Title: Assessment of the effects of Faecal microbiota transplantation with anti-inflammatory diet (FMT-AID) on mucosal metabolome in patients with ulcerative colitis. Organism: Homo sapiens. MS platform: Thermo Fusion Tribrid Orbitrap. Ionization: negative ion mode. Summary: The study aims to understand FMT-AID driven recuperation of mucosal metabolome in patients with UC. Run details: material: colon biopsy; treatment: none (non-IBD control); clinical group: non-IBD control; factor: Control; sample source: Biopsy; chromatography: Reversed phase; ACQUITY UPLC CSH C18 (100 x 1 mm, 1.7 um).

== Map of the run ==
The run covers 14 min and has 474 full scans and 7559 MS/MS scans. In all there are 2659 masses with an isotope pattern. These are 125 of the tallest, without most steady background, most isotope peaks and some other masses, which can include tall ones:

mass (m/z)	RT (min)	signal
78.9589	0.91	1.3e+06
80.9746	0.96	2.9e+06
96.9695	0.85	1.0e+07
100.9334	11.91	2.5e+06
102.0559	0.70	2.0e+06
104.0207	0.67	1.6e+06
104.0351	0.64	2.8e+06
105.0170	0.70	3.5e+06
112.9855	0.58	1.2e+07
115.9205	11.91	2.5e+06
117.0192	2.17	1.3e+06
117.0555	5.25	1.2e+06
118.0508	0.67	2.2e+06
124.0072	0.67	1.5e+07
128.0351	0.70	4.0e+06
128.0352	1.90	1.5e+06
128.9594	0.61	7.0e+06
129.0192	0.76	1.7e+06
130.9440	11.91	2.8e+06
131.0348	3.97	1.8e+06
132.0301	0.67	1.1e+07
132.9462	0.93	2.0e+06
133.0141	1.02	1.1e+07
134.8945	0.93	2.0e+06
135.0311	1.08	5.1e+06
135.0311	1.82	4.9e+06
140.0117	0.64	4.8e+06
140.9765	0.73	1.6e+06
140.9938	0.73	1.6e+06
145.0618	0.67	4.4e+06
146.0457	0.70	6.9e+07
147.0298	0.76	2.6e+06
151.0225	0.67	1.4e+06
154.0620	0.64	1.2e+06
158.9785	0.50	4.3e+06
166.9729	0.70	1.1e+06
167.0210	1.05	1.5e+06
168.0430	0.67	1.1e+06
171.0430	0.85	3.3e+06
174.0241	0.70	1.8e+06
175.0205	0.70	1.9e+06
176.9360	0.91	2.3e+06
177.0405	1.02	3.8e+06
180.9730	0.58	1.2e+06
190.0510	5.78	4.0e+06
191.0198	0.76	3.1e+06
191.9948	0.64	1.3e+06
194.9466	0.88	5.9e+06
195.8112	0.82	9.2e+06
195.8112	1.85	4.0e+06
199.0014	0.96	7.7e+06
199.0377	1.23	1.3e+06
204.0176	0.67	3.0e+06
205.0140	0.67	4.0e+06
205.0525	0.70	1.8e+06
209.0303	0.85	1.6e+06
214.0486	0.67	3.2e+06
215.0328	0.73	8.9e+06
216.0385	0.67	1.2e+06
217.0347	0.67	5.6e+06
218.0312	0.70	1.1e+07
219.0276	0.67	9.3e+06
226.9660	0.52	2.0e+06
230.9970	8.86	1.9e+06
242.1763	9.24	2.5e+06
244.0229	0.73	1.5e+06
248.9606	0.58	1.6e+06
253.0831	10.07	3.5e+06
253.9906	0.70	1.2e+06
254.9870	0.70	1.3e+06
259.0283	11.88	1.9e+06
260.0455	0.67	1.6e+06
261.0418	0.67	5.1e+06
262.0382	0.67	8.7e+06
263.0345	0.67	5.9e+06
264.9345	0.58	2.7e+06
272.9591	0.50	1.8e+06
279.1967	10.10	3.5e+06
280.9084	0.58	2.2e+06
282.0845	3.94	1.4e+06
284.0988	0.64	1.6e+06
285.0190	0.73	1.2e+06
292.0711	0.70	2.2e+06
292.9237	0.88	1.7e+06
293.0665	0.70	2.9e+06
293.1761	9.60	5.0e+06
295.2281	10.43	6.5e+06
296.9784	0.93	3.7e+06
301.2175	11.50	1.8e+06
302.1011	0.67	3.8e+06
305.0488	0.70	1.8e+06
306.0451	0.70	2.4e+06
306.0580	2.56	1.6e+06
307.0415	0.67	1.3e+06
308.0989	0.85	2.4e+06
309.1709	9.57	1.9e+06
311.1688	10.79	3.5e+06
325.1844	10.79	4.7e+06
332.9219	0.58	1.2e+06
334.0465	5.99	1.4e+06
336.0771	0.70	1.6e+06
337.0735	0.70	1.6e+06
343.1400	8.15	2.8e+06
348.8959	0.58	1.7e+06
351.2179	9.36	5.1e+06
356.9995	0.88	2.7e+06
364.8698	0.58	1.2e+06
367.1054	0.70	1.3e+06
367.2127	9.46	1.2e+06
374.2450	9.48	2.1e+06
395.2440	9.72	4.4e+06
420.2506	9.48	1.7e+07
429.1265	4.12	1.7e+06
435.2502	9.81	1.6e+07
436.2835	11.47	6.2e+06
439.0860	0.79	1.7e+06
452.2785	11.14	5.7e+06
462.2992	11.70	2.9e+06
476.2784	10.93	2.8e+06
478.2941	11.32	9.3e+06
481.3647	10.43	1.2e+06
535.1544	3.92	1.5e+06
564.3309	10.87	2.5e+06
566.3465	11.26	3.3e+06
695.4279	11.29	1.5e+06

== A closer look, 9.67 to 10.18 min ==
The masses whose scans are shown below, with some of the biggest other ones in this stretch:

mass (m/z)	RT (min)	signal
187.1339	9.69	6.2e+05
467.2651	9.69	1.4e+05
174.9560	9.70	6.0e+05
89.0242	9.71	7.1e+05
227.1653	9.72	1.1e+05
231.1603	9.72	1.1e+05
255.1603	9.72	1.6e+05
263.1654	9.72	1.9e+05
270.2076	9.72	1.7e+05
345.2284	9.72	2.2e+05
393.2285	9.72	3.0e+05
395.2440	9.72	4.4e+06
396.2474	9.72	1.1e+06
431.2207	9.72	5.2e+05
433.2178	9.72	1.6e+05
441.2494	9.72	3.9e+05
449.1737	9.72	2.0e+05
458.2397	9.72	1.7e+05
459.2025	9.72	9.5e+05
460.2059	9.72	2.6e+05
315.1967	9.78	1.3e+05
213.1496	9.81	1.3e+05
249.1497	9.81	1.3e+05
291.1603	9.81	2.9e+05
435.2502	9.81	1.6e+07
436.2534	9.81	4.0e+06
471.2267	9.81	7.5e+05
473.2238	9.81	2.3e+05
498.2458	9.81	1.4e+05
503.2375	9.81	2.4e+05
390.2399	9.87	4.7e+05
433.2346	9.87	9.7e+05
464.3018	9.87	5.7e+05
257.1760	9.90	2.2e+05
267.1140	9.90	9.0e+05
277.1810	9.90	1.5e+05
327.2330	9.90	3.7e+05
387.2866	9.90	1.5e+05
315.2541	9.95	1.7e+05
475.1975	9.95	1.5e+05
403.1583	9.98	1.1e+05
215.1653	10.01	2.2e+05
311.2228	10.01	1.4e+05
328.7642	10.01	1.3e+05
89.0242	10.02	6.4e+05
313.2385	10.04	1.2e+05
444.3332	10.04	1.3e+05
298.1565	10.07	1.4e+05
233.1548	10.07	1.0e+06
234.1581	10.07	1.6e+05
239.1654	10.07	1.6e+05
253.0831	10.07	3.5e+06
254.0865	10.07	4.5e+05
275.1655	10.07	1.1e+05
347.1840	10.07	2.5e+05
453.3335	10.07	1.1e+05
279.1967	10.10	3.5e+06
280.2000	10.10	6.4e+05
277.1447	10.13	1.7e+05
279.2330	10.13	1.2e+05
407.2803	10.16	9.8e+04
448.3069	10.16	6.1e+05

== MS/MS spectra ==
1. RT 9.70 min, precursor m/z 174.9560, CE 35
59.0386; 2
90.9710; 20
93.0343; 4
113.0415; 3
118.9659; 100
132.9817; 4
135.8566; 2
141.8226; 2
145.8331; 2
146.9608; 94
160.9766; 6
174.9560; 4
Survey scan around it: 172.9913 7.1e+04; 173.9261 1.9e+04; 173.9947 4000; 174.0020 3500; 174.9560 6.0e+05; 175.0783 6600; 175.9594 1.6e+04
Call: Likely calcium adduct ion: CaC3H3O6-. Estimated probability 0.89.

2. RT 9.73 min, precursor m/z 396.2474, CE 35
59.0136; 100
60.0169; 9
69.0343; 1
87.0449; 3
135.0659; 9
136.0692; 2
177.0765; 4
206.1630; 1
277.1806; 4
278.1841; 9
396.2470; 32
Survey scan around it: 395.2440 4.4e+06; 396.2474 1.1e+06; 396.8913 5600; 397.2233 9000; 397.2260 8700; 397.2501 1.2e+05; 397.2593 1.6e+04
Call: [M-H]- of C22H36O6; best candidate, uncertain: CC(C)(C)c1cc(CCC(=O)OCC(CO)(CO)CO)cc(C(C)(C)C)c1O. What was isolated is the M+1 isotope of that ion. Estimated probability 0.68.

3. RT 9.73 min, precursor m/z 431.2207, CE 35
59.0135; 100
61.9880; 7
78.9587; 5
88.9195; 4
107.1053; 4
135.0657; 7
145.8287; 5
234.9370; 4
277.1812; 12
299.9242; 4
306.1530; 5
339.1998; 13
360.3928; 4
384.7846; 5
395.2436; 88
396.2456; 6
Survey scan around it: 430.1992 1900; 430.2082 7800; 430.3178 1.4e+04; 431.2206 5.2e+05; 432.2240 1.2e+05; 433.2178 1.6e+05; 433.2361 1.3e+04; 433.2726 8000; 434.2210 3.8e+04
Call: [M+Cl]- of C22H36O6; best candidate, uncertain: CC(C)(C)c1cc(CCC(=O)OCC(CO)(CO)CO)cc(C(C)(C)C)c1O. Estimated probability 0.59.
Possible structures for C22H36O6 [M+Cl]- (probability):
- CC(C)(C)c1cc(CCC(=O)OCC(CO)(CO)CO)cc(C(C)(C)C)c1O: 0.59
- CCCCc1cc(CCC(=O)OCC(CO)(CO)CO)cc(CCCC)c1O: 0.06
- none of these: 0.35
Peak formulas, by exact mass:
- 59.0135: C2H3O2-
- 78.9587: CClO2-
- 135.0657: C5H11O4-
- 277.1812: C17H25O3-
- 395.2436: C22H35O6- (loss of HCl)

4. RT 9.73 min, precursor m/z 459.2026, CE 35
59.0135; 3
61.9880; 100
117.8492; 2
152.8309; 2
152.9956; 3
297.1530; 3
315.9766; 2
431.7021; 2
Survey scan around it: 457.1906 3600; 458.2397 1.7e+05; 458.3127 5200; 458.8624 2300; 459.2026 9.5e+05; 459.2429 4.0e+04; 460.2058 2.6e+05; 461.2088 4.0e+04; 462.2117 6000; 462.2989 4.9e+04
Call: Best ion formula, uncertain: C25H31O8-. This scan alone may not settle the call. Much of the strong signal is not assigned to this ion.

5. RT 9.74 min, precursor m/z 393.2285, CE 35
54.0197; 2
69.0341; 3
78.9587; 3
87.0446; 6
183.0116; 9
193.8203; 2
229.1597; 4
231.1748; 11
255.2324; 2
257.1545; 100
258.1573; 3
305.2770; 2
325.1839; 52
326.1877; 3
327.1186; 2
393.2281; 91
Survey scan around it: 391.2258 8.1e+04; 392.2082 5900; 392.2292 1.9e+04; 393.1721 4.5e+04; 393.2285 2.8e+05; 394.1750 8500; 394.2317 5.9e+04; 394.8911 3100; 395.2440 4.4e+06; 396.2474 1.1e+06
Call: Ion C22H33O6-, likely [M-H]- of C22H34O6; structure open. Estimated probability 0.76.
Possible structures for C22H34O6 [M-H]- (probability):
- CC(C)(C)c1cc(C=CC(=O)OCC(CO)(CO)CO)cc(C(C)(C)C)c1O (in silico): 0.20
- none of these: 0.80
Peak formulas, by exact mass:
- 87.0446: C4H7O2-
- 229.1597: C16H21O-
- 231.1748: C16H23O-
- 257.1545: C17H21O2-
- 393.2281: C22H33O6- (precursor)

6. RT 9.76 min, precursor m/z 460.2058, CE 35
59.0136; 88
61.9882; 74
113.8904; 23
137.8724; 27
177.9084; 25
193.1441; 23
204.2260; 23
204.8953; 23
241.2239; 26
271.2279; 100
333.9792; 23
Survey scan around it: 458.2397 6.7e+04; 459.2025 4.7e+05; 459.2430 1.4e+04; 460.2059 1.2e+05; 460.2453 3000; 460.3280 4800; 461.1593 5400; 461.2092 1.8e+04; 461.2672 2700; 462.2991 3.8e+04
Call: Best ion formula, uncertain: C25H31O8-. What was isolated is the M+1 isotope of that ion.

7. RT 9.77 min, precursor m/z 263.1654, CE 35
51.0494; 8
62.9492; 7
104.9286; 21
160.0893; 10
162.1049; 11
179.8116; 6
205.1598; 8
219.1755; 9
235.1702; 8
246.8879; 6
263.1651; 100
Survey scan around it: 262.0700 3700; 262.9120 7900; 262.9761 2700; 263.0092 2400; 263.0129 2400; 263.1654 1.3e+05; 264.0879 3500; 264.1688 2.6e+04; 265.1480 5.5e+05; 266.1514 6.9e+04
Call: Ion C16H23O3-, likely [M-H]- of C16H24O3; structure open.

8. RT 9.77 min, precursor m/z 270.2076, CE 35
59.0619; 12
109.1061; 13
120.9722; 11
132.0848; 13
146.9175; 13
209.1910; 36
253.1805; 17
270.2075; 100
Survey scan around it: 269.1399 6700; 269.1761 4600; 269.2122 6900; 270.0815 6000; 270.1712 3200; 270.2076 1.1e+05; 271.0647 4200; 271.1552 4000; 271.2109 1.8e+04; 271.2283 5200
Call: Best ion formula, uncertain: C15H28NO3-.

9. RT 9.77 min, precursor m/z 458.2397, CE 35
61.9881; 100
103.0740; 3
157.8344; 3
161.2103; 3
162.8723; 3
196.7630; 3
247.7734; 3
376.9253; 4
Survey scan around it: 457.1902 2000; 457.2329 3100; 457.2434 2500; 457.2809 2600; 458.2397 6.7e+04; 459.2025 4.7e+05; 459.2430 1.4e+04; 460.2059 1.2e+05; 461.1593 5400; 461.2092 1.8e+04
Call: Comes out with scan 3, and the two masses fit one molecule, C22H36O6, as [M+Cl]- there and [M+NO3]- here. From this scan alone: Formula candidates: C22H36NO9-, score 0.62.

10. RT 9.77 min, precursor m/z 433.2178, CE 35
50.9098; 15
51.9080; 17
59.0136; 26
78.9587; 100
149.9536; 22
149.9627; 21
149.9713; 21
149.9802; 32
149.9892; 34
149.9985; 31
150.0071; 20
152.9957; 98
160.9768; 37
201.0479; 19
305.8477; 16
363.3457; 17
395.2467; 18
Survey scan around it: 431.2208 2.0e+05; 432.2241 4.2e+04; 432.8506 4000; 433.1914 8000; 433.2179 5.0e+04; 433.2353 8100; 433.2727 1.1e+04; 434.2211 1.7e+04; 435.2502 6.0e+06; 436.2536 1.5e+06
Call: Best ion formula, uncertain: C22H36ClO6-. What was isolated is the M+2 isotope of that ion.

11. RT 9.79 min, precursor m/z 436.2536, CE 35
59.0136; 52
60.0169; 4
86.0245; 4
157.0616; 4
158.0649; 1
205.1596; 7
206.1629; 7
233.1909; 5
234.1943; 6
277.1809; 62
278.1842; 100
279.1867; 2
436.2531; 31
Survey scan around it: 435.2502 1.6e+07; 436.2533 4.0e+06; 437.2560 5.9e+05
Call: Ion C23H35N2O6-, likely [M-H]- of C23H36N2O6; structure open. Estimated probability 0.90. Likely class: Carboxylic acids and derivatives. What was isolated is the M+1 isotope of that ion.

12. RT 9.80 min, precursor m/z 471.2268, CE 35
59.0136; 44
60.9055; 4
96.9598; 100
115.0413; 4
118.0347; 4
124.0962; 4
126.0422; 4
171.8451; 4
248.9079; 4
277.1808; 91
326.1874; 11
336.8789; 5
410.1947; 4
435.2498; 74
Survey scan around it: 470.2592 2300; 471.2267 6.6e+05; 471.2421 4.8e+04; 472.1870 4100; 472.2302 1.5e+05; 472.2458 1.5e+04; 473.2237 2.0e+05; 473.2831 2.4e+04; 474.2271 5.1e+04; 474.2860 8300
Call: Ion C23H36ClN2O6-, likely [M+Cl]- of C23H36N2O6; structure open. Estimated probability 0.92. Likely class: Carboxylic acids and derivatives.
Possible structures for C23H36N2O6 [M+Cl]- (probability):
- CC(C)(C)c1cc(CCC(=O)OCCNC(=O)C(=O)NCCO)cc(C(C)(C)C)c1O (in silico): 0.21
- none of these: 0.79
Peak formulas, by exact mass:
- 59.0136: C2H3O2-
- 277.1808: C17H25O3-
- 326.1874: C21H26O3-•
- 435.2498: C23H35N2O6- (loss of HCl)

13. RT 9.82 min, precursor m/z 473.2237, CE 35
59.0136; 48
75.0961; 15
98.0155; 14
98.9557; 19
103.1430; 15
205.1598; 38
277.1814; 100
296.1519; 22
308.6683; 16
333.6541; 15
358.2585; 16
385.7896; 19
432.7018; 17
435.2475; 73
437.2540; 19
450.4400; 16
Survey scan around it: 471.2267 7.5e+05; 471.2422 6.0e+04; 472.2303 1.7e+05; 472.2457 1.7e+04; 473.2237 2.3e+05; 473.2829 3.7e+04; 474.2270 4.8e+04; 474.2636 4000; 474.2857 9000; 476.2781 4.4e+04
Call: Best ion formula, uncertain: C23H36ClN2O6-. What was isolated is the M+2 isotope of that ion.

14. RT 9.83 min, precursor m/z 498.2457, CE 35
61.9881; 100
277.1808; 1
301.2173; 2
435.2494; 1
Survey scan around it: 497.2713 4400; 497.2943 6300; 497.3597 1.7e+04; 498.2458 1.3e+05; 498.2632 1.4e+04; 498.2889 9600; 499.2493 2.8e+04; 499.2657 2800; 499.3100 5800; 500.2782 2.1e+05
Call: Comes out with scan 12, and the two masses fit one molecule, C23H36N2O6, as [M+Cl]- there and [M+NO3]- here. From this scan alone: Best ion formula, uncertain: C26H35F3NO5-. This ion alone may not settle the call. Estimated probability 0.72.

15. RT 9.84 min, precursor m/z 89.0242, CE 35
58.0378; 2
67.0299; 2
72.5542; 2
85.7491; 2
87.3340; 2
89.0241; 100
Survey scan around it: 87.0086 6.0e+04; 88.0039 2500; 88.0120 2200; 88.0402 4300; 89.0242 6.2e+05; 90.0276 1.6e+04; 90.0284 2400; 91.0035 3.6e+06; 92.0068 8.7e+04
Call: Composition C3H5O3-; not identified further. This scan alone may not settle the call.

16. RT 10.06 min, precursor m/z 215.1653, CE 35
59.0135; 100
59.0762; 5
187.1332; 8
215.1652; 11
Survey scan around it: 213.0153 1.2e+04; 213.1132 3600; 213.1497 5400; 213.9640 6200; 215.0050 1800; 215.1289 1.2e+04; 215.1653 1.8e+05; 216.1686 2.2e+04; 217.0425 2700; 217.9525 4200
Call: Ion C12H23O3-, likely [M-H]- of C12H24O3; structure open. Estimated probability 0.86.
Possible structures for C12H24O3 [M-H]- (probability):
- 3-hydroxylauric acid, CCCCCCCCCC(O)CC(=O)O: 0.48
- none of these: 0.52
Peak formulas, by exact mass:
- 59.0135: C2H3O2-
- 187.1332: C10H19O3- (loss of C2H4)
- 215.1652: C12H23O3- (precursor)

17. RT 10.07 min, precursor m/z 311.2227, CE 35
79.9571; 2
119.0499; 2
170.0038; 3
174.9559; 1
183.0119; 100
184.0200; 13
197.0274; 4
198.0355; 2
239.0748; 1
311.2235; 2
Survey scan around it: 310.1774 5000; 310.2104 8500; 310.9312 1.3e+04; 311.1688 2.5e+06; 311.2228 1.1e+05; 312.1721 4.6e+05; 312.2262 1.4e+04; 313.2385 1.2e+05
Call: Composition C18H31O4-; not identified further. The spectrum may be mixed.

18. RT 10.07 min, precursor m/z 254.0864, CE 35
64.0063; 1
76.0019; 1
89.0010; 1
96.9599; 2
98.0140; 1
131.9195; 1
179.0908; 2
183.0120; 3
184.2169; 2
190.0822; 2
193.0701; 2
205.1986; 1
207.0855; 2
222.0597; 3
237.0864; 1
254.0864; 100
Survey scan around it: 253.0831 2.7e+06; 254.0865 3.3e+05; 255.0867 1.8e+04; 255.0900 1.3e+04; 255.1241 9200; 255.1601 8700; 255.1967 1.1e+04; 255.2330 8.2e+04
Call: Composition C11H13N2O5-; not identified further. What was isolated is the M+1 isotope of that ion.

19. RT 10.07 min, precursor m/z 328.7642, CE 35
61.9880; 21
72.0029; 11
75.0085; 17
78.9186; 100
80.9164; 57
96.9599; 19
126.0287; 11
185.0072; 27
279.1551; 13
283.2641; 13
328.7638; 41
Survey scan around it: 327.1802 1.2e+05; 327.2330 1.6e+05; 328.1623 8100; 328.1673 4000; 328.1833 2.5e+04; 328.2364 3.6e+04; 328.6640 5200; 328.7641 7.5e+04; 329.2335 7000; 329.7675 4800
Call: Likely inorganic or metal-containing ion. Estimated probability 0.80. The spectrum may be mixed.

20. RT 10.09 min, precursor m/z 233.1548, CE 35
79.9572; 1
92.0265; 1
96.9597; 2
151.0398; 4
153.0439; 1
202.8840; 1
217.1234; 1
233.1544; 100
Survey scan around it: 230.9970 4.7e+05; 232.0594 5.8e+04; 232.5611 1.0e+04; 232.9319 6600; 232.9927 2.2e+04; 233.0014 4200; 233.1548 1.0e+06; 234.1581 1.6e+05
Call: Composition C15H21O2-; not identified further.

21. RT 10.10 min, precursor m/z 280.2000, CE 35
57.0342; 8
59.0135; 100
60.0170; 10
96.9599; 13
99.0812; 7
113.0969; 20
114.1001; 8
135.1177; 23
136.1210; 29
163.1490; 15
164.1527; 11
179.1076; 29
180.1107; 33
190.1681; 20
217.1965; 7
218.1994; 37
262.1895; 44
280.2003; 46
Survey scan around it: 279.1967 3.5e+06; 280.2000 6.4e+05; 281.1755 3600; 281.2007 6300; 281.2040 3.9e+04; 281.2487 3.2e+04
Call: Composition C17H27O3-; not identified further. What was isolated is the M+1 isotope of that ion.

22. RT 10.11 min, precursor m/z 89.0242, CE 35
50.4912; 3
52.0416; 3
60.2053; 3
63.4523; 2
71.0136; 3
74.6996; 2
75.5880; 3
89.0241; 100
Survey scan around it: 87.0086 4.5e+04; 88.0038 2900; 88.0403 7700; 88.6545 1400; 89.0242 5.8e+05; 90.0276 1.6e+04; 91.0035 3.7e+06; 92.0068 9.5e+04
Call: Composition C3H5O3-; not identified further. This scan alone may not settle the call.

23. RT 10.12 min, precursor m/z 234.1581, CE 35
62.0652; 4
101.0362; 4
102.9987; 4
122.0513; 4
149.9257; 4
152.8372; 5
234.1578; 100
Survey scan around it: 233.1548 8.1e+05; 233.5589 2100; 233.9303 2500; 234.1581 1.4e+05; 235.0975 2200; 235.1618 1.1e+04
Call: Composition C15H21O2-; not identified further. What was isolated is the M+1 isotope of that ion.

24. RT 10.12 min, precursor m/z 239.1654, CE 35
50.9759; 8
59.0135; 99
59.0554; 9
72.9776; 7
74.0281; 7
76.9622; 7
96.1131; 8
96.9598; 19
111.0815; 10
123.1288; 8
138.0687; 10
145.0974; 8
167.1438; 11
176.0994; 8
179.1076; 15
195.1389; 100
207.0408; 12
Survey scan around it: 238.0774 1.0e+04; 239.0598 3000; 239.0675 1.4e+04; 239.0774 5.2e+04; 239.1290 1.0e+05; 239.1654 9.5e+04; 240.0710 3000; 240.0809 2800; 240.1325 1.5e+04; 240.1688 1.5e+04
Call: Ion C14H23O3-, likely [M-H]- of C14H24O3; structure open. Estimated probability 0.86. The spectrum may be mixed.
Peak formulas, by exact mass:
- 59.0135: C2H3O2-
- 111.0815: C7H11O-
- 167.1438: C11H19O- (loss of C3H4O2)
- 179.1076: C11H15O2- (loss of C3H8O)
- 195.1389: C12H19O2- (loss of C2H4O)

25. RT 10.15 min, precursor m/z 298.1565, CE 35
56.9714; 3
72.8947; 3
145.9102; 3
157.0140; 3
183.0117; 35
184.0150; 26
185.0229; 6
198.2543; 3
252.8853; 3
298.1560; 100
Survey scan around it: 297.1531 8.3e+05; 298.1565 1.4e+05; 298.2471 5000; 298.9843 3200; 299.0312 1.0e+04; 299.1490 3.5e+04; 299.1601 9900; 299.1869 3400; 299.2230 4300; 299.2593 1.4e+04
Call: Ion C16H25O3S-, likely [M-H]- of C16H26O3S; structure open. Estimated probability 0.93. Likely class: Benzene and substituted derivatives. What was isolated is the M+1 isotope of that ion.

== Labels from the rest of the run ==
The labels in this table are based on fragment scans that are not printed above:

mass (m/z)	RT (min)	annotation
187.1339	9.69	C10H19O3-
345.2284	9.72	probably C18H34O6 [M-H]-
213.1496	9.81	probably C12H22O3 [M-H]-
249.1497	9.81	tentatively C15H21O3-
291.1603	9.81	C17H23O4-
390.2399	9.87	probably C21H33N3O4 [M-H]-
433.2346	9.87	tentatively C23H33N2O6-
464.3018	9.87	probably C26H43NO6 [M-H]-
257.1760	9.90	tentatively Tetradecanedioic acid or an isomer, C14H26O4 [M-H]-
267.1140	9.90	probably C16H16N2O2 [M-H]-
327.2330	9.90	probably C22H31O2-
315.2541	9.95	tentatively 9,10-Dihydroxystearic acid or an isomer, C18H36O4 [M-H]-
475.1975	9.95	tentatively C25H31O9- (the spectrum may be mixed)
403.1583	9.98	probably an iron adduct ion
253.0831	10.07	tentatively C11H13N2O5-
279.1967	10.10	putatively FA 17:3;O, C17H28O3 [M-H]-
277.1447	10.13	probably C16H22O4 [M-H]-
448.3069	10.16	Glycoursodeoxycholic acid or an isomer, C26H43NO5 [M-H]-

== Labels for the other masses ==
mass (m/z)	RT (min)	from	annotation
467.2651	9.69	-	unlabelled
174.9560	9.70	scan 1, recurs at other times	probably a calcium adduct ion (perhaps background, or a peak's tail)
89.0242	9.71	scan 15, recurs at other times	probably C3H5O3- (perhaps background, or a peak's tail)
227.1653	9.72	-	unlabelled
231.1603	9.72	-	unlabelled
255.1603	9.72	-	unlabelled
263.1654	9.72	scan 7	probably C16H24O3 [M-H]-
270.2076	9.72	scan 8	tentatively C15H28NO3-
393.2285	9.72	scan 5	probably C22H34O6 [M-H]-
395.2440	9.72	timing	probably [M-H]- of the molecule that gives 431.2207 (C22H36O6), usually a lab contaminant
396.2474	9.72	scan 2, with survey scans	probably an isotope peak of 395.2440
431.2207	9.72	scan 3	tentatively CC(C)(C)c1cc(CCC(=O)OCC(CO)(CO)CO)cc(C(C)(C)C)c1O, C22H36O6 [M+Cl]-, usually a lab contaminant
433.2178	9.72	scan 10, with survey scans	probably an isotope peak of 431.2207
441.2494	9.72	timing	probably [M+HCOO]- of the molecule that gives 431.2207 (C22H36O6), usually a lab contaminant
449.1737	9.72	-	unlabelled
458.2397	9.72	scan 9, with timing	probably [M+NO3]- of the molecule that gives 431.2207 (C22H36O6), usually a lab contaminant
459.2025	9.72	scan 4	tentatively C25H31O8- (the spectrum may be mixed)
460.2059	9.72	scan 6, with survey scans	probably an isotope peak of 459.2025
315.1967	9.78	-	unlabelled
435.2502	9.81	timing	probably [M-H]- of the molecule that gives 471.2267 (C23H36N2O6)
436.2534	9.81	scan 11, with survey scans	probably an isotope peak of 435.2502
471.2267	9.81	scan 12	probably C23H36N2O6 [M+Cl]-
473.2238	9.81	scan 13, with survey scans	probably an isotope peak of 471.2267
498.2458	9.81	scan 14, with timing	tentatively C26H35F3NO5-, though it may just be [M+NO3]- of the molecule that gives 471.2267 (C23H36N2O6)
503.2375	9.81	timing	probably [M-H+HCOONa]- of the molecule that gives 471.2267 (C23H36N2O6)
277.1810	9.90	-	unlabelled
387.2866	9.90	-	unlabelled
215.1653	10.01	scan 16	probably C12H24O3 [M-H]-
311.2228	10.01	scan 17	probably C18H31O4- (the spectrum may be mixed)
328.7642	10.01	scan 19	probably an inorganic or metal-containing ion
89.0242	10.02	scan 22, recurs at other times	probably C3H5O3- (perhaps background, or a peak's tail)
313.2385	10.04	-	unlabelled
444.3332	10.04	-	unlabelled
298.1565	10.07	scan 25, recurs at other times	perhaps an isotope peak of C16H25O3S- (perhaps background, or a peak's tail)
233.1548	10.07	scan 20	probably C15H21O2-
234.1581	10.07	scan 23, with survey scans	probably an isotope peak of 233.1548
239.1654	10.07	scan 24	probably C14H24O3 [M-H]- (the spectrum may be mixed)
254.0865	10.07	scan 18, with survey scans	probably an isotope peak of 253.0831
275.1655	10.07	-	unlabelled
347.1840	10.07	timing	probably [M-H+HCOONa]- of the molecule that gives 279.1967 (putatively FA 17:3;O)
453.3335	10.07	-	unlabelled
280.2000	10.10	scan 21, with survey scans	probably an isotope peak of 279.1967
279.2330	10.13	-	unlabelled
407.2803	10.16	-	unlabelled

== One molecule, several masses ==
- At 9.72 min, 4 masses probably come from one molecule, tentatively CC(C)(C)c1cc(CCC(=O)OCC(CO)(CO)CO)cc(C(C)(C)C)c1O (C22H36O6), usually a lab contaminant: 431.2207 [M+Cl]-, 395.2440 [M-H]-, 441.2494 [M+HCOO]- and 458.2397 [M+NO3]-.
- At 9.81 min, 3 masses probably come from one molecule, C23H36N2O6: 471.2267 [M+Cl]-, 435.2502 [M-H]- and 503.2375 [M-H+HCOONa]-.
- At 10.10 min, 2 masses probably come from one molecule, putatively FA 17:3;O (C17H28O3): 279.1967 [M-H]- and 347.1840 [M-H+HCOONa]-.